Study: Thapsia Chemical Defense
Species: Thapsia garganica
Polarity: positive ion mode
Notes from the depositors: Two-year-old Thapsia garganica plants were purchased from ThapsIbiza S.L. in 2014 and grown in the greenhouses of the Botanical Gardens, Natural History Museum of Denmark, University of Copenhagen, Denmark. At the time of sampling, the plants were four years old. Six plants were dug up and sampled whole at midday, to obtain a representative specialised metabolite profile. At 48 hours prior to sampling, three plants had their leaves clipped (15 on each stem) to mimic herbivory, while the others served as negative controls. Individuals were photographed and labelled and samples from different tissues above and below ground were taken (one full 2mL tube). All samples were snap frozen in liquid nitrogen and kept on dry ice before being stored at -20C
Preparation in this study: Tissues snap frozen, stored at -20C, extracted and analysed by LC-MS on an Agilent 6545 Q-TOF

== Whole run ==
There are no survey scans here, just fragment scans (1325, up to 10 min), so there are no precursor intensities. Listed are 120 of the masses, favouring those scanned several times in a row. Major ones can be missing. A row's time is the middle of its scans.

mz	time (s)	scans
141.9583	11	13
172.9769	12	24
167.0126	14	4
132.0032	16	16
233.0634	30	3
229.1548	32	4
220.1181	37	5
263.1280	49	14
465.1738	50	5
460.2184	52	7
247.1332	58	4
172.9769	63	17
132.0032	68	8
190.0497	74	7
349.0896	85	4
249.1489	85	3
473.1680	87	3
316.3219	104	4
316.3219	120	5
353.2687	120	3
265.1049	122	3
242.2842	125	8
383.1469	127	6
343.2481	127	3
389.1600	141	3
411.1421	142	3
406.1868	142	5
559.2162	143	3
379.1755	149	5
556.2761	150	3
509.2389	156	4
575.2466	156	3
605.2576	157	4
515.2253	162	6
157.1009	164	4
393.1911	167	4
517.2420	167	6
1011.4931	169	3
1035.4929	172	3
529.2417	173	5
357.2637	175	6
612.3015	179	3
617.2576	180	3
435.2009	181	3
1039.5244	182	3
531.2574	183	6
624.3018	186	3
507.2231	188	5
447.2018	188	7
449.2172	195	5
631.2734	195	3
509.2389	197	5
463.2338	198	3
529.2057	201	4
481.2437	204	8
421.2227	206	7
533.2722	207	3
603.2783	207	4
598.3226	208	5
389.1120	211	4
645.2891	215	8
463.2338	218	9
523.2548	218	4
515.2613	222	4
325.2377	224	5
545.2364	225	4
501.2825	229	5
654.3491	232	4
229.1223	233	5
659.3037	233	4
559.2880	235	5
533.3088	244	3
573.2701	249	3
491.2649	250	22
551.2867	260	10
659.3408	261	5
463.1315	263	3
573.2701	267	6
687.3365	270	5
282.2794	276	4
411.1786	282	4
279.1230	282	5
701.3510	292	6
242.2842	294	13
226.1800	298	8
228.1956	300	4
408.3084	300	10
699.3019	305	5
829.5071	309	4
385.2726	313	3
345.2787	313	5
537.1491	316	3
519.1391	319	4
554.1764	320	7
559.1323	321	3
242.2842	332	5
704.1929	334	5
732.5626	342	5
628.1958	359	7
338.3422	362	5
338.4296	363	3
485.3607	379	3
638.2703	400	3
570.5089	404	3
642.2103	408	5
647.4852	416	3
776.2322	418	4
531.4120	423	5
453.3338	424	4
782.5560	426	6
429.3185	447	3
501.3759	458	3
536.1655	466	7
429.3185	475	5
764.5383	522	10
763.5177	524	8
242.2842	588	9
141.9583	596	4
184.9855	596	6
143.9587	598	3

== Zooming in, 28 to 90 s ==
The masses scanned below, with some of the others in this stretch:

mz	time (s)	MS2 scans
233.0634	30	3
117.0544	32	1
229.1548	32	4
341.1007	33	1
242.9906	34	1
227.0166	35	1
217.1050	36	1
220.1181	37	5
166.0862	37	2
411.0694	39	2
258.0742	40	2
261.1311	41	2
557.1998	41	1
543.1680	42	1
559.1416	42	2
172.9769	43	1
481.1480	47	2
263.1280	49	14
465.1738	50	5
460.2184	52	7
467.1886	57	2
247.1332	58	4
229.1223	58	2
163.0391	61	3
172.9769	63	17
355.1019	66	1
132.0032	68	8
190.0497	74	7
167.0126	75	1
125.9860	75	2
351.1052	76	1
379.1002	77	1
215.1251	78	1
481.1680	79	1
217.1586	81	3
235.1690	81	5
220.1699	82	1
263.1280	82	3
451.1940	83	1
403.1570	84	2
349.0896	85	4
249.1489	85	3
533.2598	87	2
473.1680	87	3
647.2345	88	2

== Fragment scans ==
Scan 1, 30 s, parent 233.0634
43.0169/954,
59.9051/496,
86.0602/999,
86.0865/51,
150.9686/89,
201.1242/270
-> Low-mass fragments fit 86.0602 C4H8NO+, 43.0169 C2H3O+.

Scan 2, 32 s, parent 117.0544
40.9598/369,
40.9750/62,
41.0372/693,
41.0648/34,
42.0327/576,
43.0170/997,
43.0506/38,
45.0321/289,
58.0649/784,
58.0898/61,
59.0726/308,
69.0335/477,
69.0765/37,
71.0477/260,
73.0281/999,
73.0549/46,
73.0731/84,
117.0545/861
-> C5H9O3+; most likely C5H8O3 as [M+H]+. No structure assigned.

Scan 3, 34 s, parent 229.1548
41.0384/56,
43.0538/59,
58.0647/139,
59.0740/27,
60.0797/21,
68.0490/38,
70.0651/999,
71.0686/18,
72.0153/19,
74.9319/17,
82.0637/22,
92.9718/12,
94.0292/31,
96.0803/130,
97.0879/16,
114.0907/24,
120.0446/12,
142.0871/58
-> Ion formula C11H21N2O3+; adduct and structure open. Estimated probability 0.99. Class: Carboxylic acids and derivatives.
Annotated peaks:
  41.0384 C3H5+
  43.0538 C3H7+
  58.0647 C3H8N+
  70.0651 C4H8N+
  96.0803 C6H10N+

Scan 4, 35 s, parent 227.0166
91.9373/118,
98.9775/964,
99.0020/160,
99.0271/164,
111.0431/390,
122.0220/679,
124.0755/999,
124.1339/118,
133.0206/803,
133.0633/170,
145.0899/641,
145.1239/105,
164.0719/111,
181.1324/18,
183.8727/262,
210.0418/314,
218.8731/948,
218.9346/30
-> Tentative composition C7H8NaO7+. This ion alone may not settle the call. Much of the strong signal is not assigned to this ion.

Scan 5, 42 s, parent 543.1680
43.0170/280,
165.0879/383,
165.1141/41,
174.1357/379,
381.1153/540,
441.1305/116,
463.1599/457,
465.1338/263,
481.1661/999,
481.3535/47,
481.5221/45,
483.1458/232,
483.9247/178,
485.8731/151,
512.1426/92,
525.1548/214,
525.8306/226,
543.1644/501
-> Tentative composition C22H32NaO14+. Estimated probability 0.60.
Annotated peaks:
  43.0170 C2H3O+
  165.0879 C8H14NaO2+
  381.1153 C16H22NaO9+
  465.1338 C20H26NaO11+ (loss of C2H6O3)
  481.1661 C21H30NaO11+ (loss of CH2O3)
  483.1458 C20H28NaO12+ (loss of C2H4O2)
  525.1548 C22H30NaO13+ (loss of H2O)
  543.1644 precursor

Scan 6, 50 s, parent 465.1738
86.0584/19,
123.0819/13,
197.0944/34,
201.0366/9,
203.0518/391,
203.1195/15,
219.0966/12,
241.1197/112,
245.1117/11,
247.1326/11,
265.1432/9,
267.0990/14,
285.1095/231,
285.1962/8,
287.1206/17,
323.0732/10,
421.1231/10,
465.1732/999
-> C21H30NaO10+; most likely C21H30O10 as [M+Na]+. No structure assigned. Estimated probability 0.95.
Annotated peaks:
  203.0518 C6H12NaO6+
  241.1197 C14H18NaO2+
  285.1095 C15H18NaO4+
  465.1732 precursor

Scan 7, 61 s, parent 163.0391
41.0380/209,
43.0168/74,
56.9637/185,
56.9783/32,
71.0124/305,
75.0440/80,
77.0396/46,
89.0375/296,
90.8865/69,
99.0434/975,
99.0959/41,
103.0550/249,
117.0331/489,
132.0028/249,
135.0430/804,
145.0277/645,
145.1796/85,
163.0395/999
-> Ion formula C9H7O3+; adduct and structure open. Estimated probability 1.00.
Annotated peaks:
  43.0168 C2H3O+
  71.0124 C3H3O2+ (loss of C6H4O)
  89.0375 C7H5+ (loss of C2H2O3)
  117.0331 C8H5O+ (loss of CH2O2)
  135.0430 C8H7O2+ (loss of CO)
  145.0277 C9H5O2+ (loss of H2O)
  163.0395 precursor

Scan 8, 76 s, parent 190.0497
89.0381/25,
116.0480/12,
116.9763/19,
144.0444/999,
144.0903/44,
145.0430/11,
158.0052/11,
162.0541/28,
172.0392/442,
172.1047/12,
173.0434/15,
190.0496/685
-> Likely Kynurenic acid, O=C(O)c1cc(=O)c2ccccc2[nH]1 (C10H7NO3, [M+H]+). Estimated probability 0.78.
Annotated peaks:
  144.0444 C9H6NO+ (loss of CH2O2)
  172.0392 C10H6NO2+ (loss of H2O)
  190.0496 precursor
Chance of each structure for C10H7NO3 [M+H]+:
  Kynurenic acid, O=C(O)c1cc(=O)c2ccccc2[nH]1 78%
  8-hydroxy-2-quinolinecarboxylic acid, O=C(O)c1ccc2cccc(O)c2n1 4%
  something else 18%

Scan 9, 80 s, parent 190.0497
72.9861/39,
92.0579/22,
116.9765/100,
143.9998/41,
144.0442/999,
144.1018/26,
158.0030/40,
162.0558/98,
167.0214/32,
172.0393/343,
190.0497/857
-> C10H8NO3+; most likely C10H7NO3 as [M+H]+. No structure assigned. A better scan would help confirm this. Estimated probability 0.87.
Annotated peaks:
  144.0442 C9H6NO+ (loss of CH2O2)
  172.0393 C10H6NO2+ (loss of H2O)
  190.0497 precursor
Chance of each structure for C10H7NO3 [M+H]+:
  Kynurenic acid, O=C(O)c1cc(=O)c2ccccc2[nH]1 31%
  something else 69%

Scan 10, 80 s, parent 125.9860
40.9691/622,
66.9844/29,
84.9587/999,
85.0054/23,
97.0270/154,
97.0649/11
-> Reads as inorganic or metal-containing ion. Estimated probability 0.80.

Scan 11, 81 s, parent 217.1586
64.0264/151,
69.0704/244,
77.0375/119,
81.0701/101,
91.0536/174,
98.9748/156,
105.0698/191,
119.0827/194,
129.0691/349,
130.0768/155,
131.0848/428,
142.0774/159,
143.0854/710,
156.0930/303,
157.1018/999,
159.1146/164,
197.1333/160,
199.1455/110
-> Ion formula C15H21O+; adduct and structure open. Estimated probability 1.00.
Annotated peaks:
  69.0704 C5H9+
  77.0375 C6H5+
  81.0701 C6H9+
  91.0536 C7H7+
  105.0698 C8H9+
  129.0691 C10H9+ (loss of C5H12O)
  130.0768 C10H10+•
  131.0848 C10H11+ (loss of C5H10O)
  142.0774 C11H10+•
  143.0854 C11H11+ (loss of C4H10O)
  156.0930 C12H12+•
  157.1018 C12H13+ (loss of C3H8O)

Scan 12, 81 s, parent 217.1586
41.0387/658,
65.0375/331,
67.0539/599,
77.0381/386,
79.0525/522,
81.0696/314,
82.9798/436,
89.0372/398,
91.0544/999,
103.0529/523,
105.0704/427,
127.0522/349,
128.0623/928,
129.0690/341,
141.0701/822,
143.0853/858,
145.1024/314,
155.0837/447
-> C15H21O+; most likely C15H20O as [M+H]+. No structure assigned. Estimated probability 0.84.
Annotated peaks:
  41.0387 C3H5+
  65.0375 C5H5+
  67.0539 C5H7+
  77.0381 C6H5+
  81.0696 C6H9+
  89.0372 C7H5+
  91.0544 C7H7+
  103.0529 C8H7+
  105.0704 C8H9+
  128.0623 C10H8+•
  129.0690 C10H9+ (loss of C5H12O)
  143.0853 C11H11+ (loss of C4H10O)

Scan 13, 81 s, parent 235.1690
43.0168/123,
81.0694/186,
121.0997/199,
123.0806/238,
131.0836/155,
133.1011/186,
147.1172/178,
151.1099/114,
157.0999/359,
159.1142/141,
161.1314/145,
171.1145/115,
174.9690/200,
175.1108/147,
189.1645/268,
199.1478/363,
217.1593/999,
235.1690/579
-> Ion formula C15H23O2+; adduct and structure open. Estimated probability 1.00.
Annotated peaks:
  43.0168 C2H3O+
  81.0694 C6H9+
  121.0997 C9H13+
  123.0806 C8H11O+
  133.1011 C10H13+
  147.1172 C11H15+ (loss of C4H8O2)
  157.0999 C12H13+
  161.1314 C12H17+ (loss of C3H6O2)
  175.1108 C12H15O+ (loss of C3H8O)
  189.1645 C14H21+ (loss of CH2O2)
  199.1478 C15H19+ (loss of 2 H2O)
  217.1593 C15H21O+ (loss of H2O)
  235.1690 precursor

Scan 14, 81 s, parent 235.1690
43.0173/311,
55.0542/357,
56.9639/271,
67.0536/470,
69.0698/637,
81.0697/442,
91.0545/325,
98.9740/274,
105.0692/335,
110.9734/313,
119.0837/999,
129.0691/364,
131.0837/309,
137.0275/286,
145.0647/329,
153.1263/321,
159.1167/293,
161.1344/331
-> C15H23O2+; most likely C15H22O2 as [M+H]+. No structure assigned. Estimated probability 0.81.
Annotated peaks:
  43.0173 C2H3O+
  55.0542 C4H7+
  67.0536 C5H7+
  69.0698 C5H9+
  81.0697 C6H9+
  91.0545 C7H7+
  105.0692 C8H9+
  129.0691 C10H9+
  153.1263 C10H17O+ (loss of C5H6O)
  159.1167 C12H15+ (loss of C3H8O2)

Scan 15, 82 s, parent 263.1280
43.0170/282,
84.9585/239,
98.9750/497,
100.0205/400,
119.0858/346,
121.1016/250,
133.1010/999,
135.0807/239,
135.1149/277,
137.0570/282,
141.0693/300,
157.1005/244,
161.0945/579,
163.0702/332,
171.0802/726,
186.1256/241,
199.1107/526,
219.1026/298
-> C15H19O4+; most likely C15H18O4 as [M+H]+. No structure assigned.

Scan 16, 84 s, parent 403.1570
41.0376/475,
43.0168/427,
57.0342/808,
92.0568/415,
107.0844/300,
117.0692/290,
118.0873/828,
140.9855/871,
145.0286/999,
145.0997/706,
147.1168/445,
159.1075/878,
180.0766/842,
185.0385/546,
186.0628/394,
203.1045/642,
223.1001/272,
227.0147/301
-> Tentative composition C16H28NaO10+. A better scan would help confirm this. Estimated probability 0.81.
Annotated peaks:
  41.0376 C3H5+
  43.0168 C2H3O+
  57.0342 C3H5O+
  107.0844 C8H11+
  117.0692 C9H9+
  145.0286 C9H5O2+
  145.0997 C11H13+
  147.1168 C11H15+
  180.0766 C10H12O3+•
  203.1045 C11H16NaO2+
  227.0147 C7H8NaO7+

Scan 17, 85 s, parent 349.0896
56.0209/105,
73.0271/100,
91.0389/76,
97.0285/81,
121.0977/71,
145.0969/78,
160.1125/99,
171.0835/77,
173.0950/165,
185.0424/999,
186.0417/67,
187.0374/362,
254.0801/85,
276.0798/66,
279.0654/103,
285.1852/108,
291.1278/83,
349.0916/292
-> Likely O=C(O)C=Cc1ccccc1OC1OC(CO)C(O)C(O)C1O or a close isomer (C15H18O8, [M+Na]+). Estimated probability 0.80.
Annotated peaks:
  73.0271 C3H5O2+
  91.0389 C3H7O3+
  97.0285 C5H5O2+
  173.0950 C12H13O+
  185.0424 C6H10NaO5+
  349.0916 precursor
Chance of each structure for C15H18O8 [M+Na]+:
  O=C(O)C=Cc1ccccc1OC1OC(CO)C(O)C(O)C1O 16%
  O=C(O)C(=Cc1ccccc1)OC1OC(CO)C(O)C(O)C1O 10%
  Coumaroyl Hexoside, O=C(C=Cc1ccc(O)cc1)OC1OC(CO)C(O)C(O)C1O 5%
  O=C(C=Cc1ccccc1O)OC1OC(CO)C(O)C(O)C1O 4%
  something else 65%

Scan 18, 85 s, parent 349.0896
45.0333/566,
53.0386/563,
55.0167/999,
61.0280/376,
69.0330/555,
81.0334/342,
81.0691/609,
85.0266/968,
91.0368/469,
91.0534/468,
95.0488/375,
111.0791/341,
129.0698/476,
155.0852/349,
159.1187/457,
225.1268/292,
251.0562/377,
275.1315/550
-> C15H18NaO8+; most likely C15H18O8 as [M+Na]+. No structure assigned. A better scan would help confirm this. Estimated probability 0.83.
Annotated peaks:
  45.0333 C2H5O+
  53.0386 C4H5+
  55.0167 C3H3O+
  61.0280 C2H5O2+
  69.0330 C4H5O+
  81.0334 C5H5O+
  81.0691 C6H9+
  85.0266 C2H6NaO2+
  91.0534 C7H7+
  95.0488 C6H7O+
  111.0791 C7H11O+
  129.0698 C10H9+
  155.0852 C12H11+
  251.0562 C12H11O6+ (loss of C3H7NaO2)
Chance of each structure for C15H18O8 [M+Na]+:
  O=C(O)C=Cc1ccccc1OC1OC(CO)C(O)C(O)C1O 9%
  O=C(C=C(O)c1ccccc1)OC1OC(CO)C(O)C(O)C1O 4%
  O=C(O)C=Cc1ccc(OC2OC(CO)C(O)C(O)C2O)cc1 3%
  something else 84%

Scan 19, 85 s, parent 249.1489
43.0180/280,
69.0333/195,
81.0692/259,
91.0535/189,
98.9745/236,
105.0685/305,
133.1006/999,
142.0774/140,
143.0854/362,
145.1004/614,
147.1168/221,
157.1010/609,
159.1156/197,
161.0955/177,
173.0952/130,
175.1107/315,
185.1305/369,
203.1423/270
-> Ion formula C15H21O3+; adduct and structure open. Estimated probability 1.00.
Annotated peaks:
  43.0180 C2H3O+
  69.0333 C4H5O+
  81.0692 C6H9+
  91.0535 C7H7+
  105.0685 C8H9+
  133.1006 C10H13+
  142.0774 C11H10+•
  143.0854 C11H11+
  145.1004 C11H13+
  147.1168 C11H15+
  157.1010 C12H13+ (loss of C3H8O3)
  159.1156 C12H15+ (loss of C3H6O3)
  161.0955 C11H13O+ (loss of C4H8O2)
  173.0952 C12H13O+ (loss of C3H8O2)
  175.1107 C12H15O+ (loss of C3H6O2)
  203.1423 C14H19O+ (loss of CH2O2)

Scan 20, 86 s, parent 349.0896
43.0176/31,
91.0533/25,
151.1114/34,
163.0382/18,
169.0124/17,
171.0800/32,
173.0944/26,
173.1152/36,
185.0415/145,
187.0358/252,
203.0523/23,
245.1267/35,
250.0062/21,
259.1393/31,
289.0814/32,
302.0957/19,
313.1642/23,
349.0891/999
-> C15H18NaO8+; most likely C15H18O8 as [M+Na]+. No structure assigned. Estimated probability 1.00.
Annotated peaks:
  43.0176 C2H3O+
  91.0533 C7H7+
  151.1114 C10H15O+
  163.0382 C9H7O3+
  169.0124 C7H5O5+
  171.0800 C12H11O+
  185.0415 C6H10NaO5+
  187.0358 C9H8NaO3+
  203.0523 C6H12NaO6+
  349.0891 precursor
Chance of each structure for C15H18O8 [M+Na]+:
  O=C(O)C=Cc1ccccc1OC1OC(CO)C(O)C(O)C1O 16%
  O=C(O)C=Cc1ccc(OC2OC(CO)C(O)C(O)C2O)cc1 4%
  O=C(C=Cc1ccccc1O)OC1OC(CO)C(O)C(O)C1O 4%
  Coumaroyl Hexoside, O=C(C=Cc1ccc(O)cc1)OC1OC(CO)C(O)C(O)C1O 3%
  something else 73%

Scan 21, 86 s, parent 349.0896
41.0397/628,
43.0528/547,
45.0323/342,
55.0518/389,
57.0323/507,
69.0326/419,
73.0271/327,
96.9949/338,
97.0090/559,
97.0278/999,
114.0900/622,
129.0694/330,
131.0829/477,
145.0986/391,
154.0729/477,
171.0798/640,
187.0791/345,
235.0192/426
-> Likely O=C(O)C=Cc1ccccc1OC1OC(CO)C(O)C(O)C1O or a close isomer (C15H18O8, [M+Na]+). A better scan would help confirm this. Estimated probability 0.74.
Annotated peaks:
  45.0323 C2H5O+
  57.0323 C3H5O+
  69.0326 C4H5O+
  73.0271 C3H5O2+
  97.0278 C5H5O2+
  129.0694 C10H9+
  171.0798 C12H11O+
  235.0192 C9H8NaO6+
Chance of each structure for C15H18O8 [M+Na]+:
  O=C(O)C=Cc1ccccc1OC1OC(CO)C(O)C(O)C1O 40%
  O=C(O)C(=Cc1ccccc1)OC1OC(CO)C(O)C(O)C1O 7%
  O=C(O)C=Cc1ccc(OC2OC(CO)C(O)C(O)C2O)cc1 5%
  Coumaroyl Hexoside, O=C(C=Cc1ccc(O)cc1)OC1OC(CO)C(O)C(O)C1O 3%
  O=C(C=Cc1ccccc1O)OC1OC(CO)C(O)C(O)C1O 3%
  something else 42%

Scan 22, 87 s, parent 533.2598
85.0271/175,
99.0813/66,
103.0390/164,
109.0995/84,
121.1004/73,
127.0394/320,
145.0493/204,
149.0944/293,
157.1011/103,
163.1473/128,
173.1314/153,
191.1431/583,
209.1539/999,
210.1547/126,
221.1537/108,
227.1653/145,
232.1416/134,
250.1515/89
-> C25H41O12+; most likely C25H40O12 as [M+H]+. No structure assigned. Estimated probability 0.91.
Annotated peaks:
  85.0271 C4H5O2+
  99.0813 C6H11O+
  103.0390 C4H7O3+
  121.1004 C9H13+
  127.0394 C6H7O3+
  145.0493 C6H9O4+
  157.1011 C12H13+
  163.1473 C12H19+
  173.1314 C13H17+
  191.1431 C13H19O+
  209.1539 C13H21O2+
  221.1537 C14H21O2+

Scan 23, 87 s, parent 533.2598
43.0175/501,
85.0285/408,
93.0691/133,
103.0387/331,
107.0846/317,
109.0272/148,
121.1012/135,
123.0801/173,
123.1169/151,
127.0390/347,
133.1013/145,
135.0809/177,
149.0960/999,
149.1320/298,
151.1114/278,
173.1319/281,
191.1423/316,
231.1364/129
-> Tentative composition C25H41O12+. Estimated probability 0.60.
Annotated peaks:
  43.0175 C2H3O+
  85.0285 C4H5O2+
  93.0691 C7H9+
  103.0387 C4H7O3+
  107.0846 C8H11+
  109.0272 C6H5O2+
  121.1012 C9H13+
  123.0801 C8H11O+
  123.1169 C9H15+
  127.0390 C6H7O3+
  133.1013 C10H13+
  135.0809 C9H11O+
  149.0960 C10H13O+
  149.1320 C11H17+
  151.1114 C10H15O+
  173.1319 C13H17+
  191.1423 C13H19O+
  231.1364 C15H19O2+
Chance of each structure for C25H40O12 [M+H]+:
  CC(CCC1C(CO)=CC(=O)CC1(C)C)OC1OC(CO)C(O)C(OC(=O)CC(C)(O)CC(=O)O)C1O 20%
  CC1=CC(=O)CC(C)(C)C1C=CC(C)OC1OC(COC2OC(CO)C(O)C(O)C2O)C(O)C(O)C1O 7%
  something else 73%

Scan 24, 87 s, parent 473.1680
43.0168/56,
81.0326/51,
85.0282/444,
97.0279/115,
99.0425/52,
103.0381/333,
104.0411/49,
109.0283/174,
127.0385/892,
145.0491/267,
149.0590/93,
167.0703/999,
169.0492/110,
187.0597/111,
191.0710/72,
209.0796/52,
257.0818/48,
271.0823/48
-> C21H29O12+; most likely C21H28O12 as [M+H]+. No structure assigned. Estimated probability 0.92.
Annotated peaks:
  43.0168 C2H3O+
  81.0326 C5H5O+
  85.0282 C4H5O2+
  97.0279 C5H5O2+
  103.0381 C4H7O3+
  109.0283 C6H5O2+
  127.0385 C6H7O3+
  145.0491 C6H9O4+
  149.0590 C9H9O2+
  167.0703 C9H11O3+
  169.0492 C8H9O4+
  187.0597 C8H11O5+
  191.0710 C11H11O3+
  209.0796 C11H13O4+
  257.0818 C15H13O4+
  271.0823 C12H15O7+
Chance of each structure for C21H28O12 [M+H]+:
  COc1cc(C(C)=O)ccc1OC1OC(COC(=O)CC(C)(O)CC(=O)O)C(O)C(O)C1O (in silico) 8%
  COc1ccc(C(C)=O)c(OC2OC(COC(=O)CC(C)(O)CC(=O)O)C(O)C(O)C2O)c1 (in silico) 3%
  something else 89%

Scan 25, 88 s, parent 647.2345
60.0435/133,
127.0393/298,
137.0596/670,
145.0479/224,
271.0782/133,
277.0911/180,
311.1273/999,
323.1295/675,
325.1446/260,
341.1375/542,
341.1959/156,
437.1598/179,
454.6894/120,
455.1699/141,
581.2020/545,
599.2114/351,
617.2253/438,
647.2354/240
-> Tentative composition C32H39O14+. Estimated probability 0.84.
Annotated peaks:
  127.0393 C6H7O3+
  137.0596 C8H9O2+
  277.0911 C11H17O8+
  311.1273 C19H19O4+
  325.1446 C20H21O4+
  341.1375 C20H21O5+
  341.1959 C18H29O6+
  437.1598 C25H25O7+
  455.1699 C25H27O8+
  581.2020 C31H33O11+
  599.2114 C31H35O12+ (loss of CH4O2)
  617.2253 C31H37O13+ (loss of CH2O)
  647.2354 precursor

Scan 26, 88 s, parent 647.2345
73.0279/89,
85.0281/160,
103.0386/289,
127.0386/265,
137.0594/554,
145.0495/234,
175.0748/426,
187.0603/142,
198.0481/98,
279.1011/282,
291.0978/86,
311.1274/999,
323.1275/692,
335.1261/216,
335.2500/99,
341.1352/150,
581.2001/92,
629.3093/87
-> Ion formula C32H39O14+; adduct and structure open. Estimated probability 1.00.
Annotated peaks:
  73.0279 C3H5O2+
  85.0281 C4H5O2+
  103.0386 C4H7O3+
  127.0386 C6H7O3+
  137.0594 C8H9O2+
  145.0495 C6H9O4+
  175.0748 C11H11O2+
  187.0603 C8H11O5+
  279.1011 C18H15O3+
  311.1274 C19H19O4+
  323.1275 C20H19O4+
  335.1261 C21H19O4+
  341.1352 C20H21O5+
  581.2001 C31H33O11+

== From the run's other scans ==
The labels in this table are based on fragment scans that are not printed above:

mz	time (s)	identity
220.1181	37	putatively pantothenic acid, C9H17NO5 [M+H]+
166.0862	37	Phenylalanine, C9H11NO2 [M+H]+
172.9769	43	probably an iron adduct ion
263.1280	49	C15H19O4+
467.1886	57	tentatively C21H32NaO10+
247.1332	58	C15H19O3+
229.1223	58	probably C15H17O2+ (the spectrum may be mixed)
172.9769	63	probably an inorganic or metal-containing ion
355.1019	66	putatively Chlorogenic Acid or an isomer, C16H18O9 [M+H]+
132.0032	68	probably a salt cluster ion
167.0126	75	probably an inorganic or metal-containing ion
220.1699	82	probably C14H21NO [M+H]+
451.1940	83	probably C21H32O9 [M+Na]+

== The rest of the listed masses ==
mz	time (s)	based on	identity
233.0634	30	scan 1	unlabelled
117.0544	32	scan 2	probably C5H8O3 [M+H]+
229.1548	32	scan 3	C11H21N2O3+
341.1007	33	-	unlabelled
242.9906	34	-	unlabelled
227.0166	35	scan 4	tentatively C7H8NaO7+ (the spectrum may be mixed)
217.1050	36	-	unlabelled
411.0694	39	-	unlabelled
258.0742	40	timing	probably [M+K]+ of the molecule that gives 220.1181 (putatively pantothenic acid)
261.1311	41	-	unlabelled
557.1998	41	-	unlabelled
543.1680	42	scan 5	tentatively C22H32NaO14+
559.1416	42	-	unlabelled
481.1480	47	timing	probably [M+K]+ of the molecule that gives 465.1738 (C21H30O10)
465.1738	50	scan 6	probably C21H30O10 [M+Na]+
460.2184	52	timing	probably [M+NH4]+ of the molecule that gives 465.1738 (C21H30O10)
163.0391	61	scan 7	C9H7O3+
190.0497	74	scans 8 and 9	likely Kynurenic acid, C10H7NO3 [M+H]+
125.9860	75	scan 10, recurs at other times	probably an inorganic or metal-containing ion (perhaps background, or a peak's tail)
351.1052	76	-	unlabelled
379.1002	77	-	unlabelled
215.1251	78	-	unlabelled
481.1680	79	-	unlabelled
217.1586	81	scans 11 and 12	probably C15H20O [M+H]+
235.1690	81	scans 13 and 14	probably C15H22O2 [M+H]+
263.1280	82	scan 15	probably C15H18O4 [M+H]+
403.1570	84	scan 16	tentatively C16H28NaO10+
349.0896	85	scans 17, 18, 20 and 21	likely O=C(O)C=Cc1ccccc1OC1OC(CO)C(O)C(O)C1O or an isomer, C15H18O8 [M+Na]+
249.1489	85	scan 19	C15H21O3+
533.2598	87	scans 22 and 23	probably C25H40O12 [M+H]+
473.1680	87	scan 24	probably C21H28O12 [M+H]+
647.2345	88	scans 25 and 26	tentatively C32H39O14+

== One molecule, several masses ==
- At 37 s, 2 masses probably come from one molecule, putatively pantothenic acid (C9H17NO5): 220.1181 [M+H]+ and 258.0742 [M+K]+.
- At 50 s, 3 masses probably come from one molecule, C21H30O10: 465.1738 [M+Na]+, 460.2184 [M+NH4]+ and 481.1480 [M+K]+.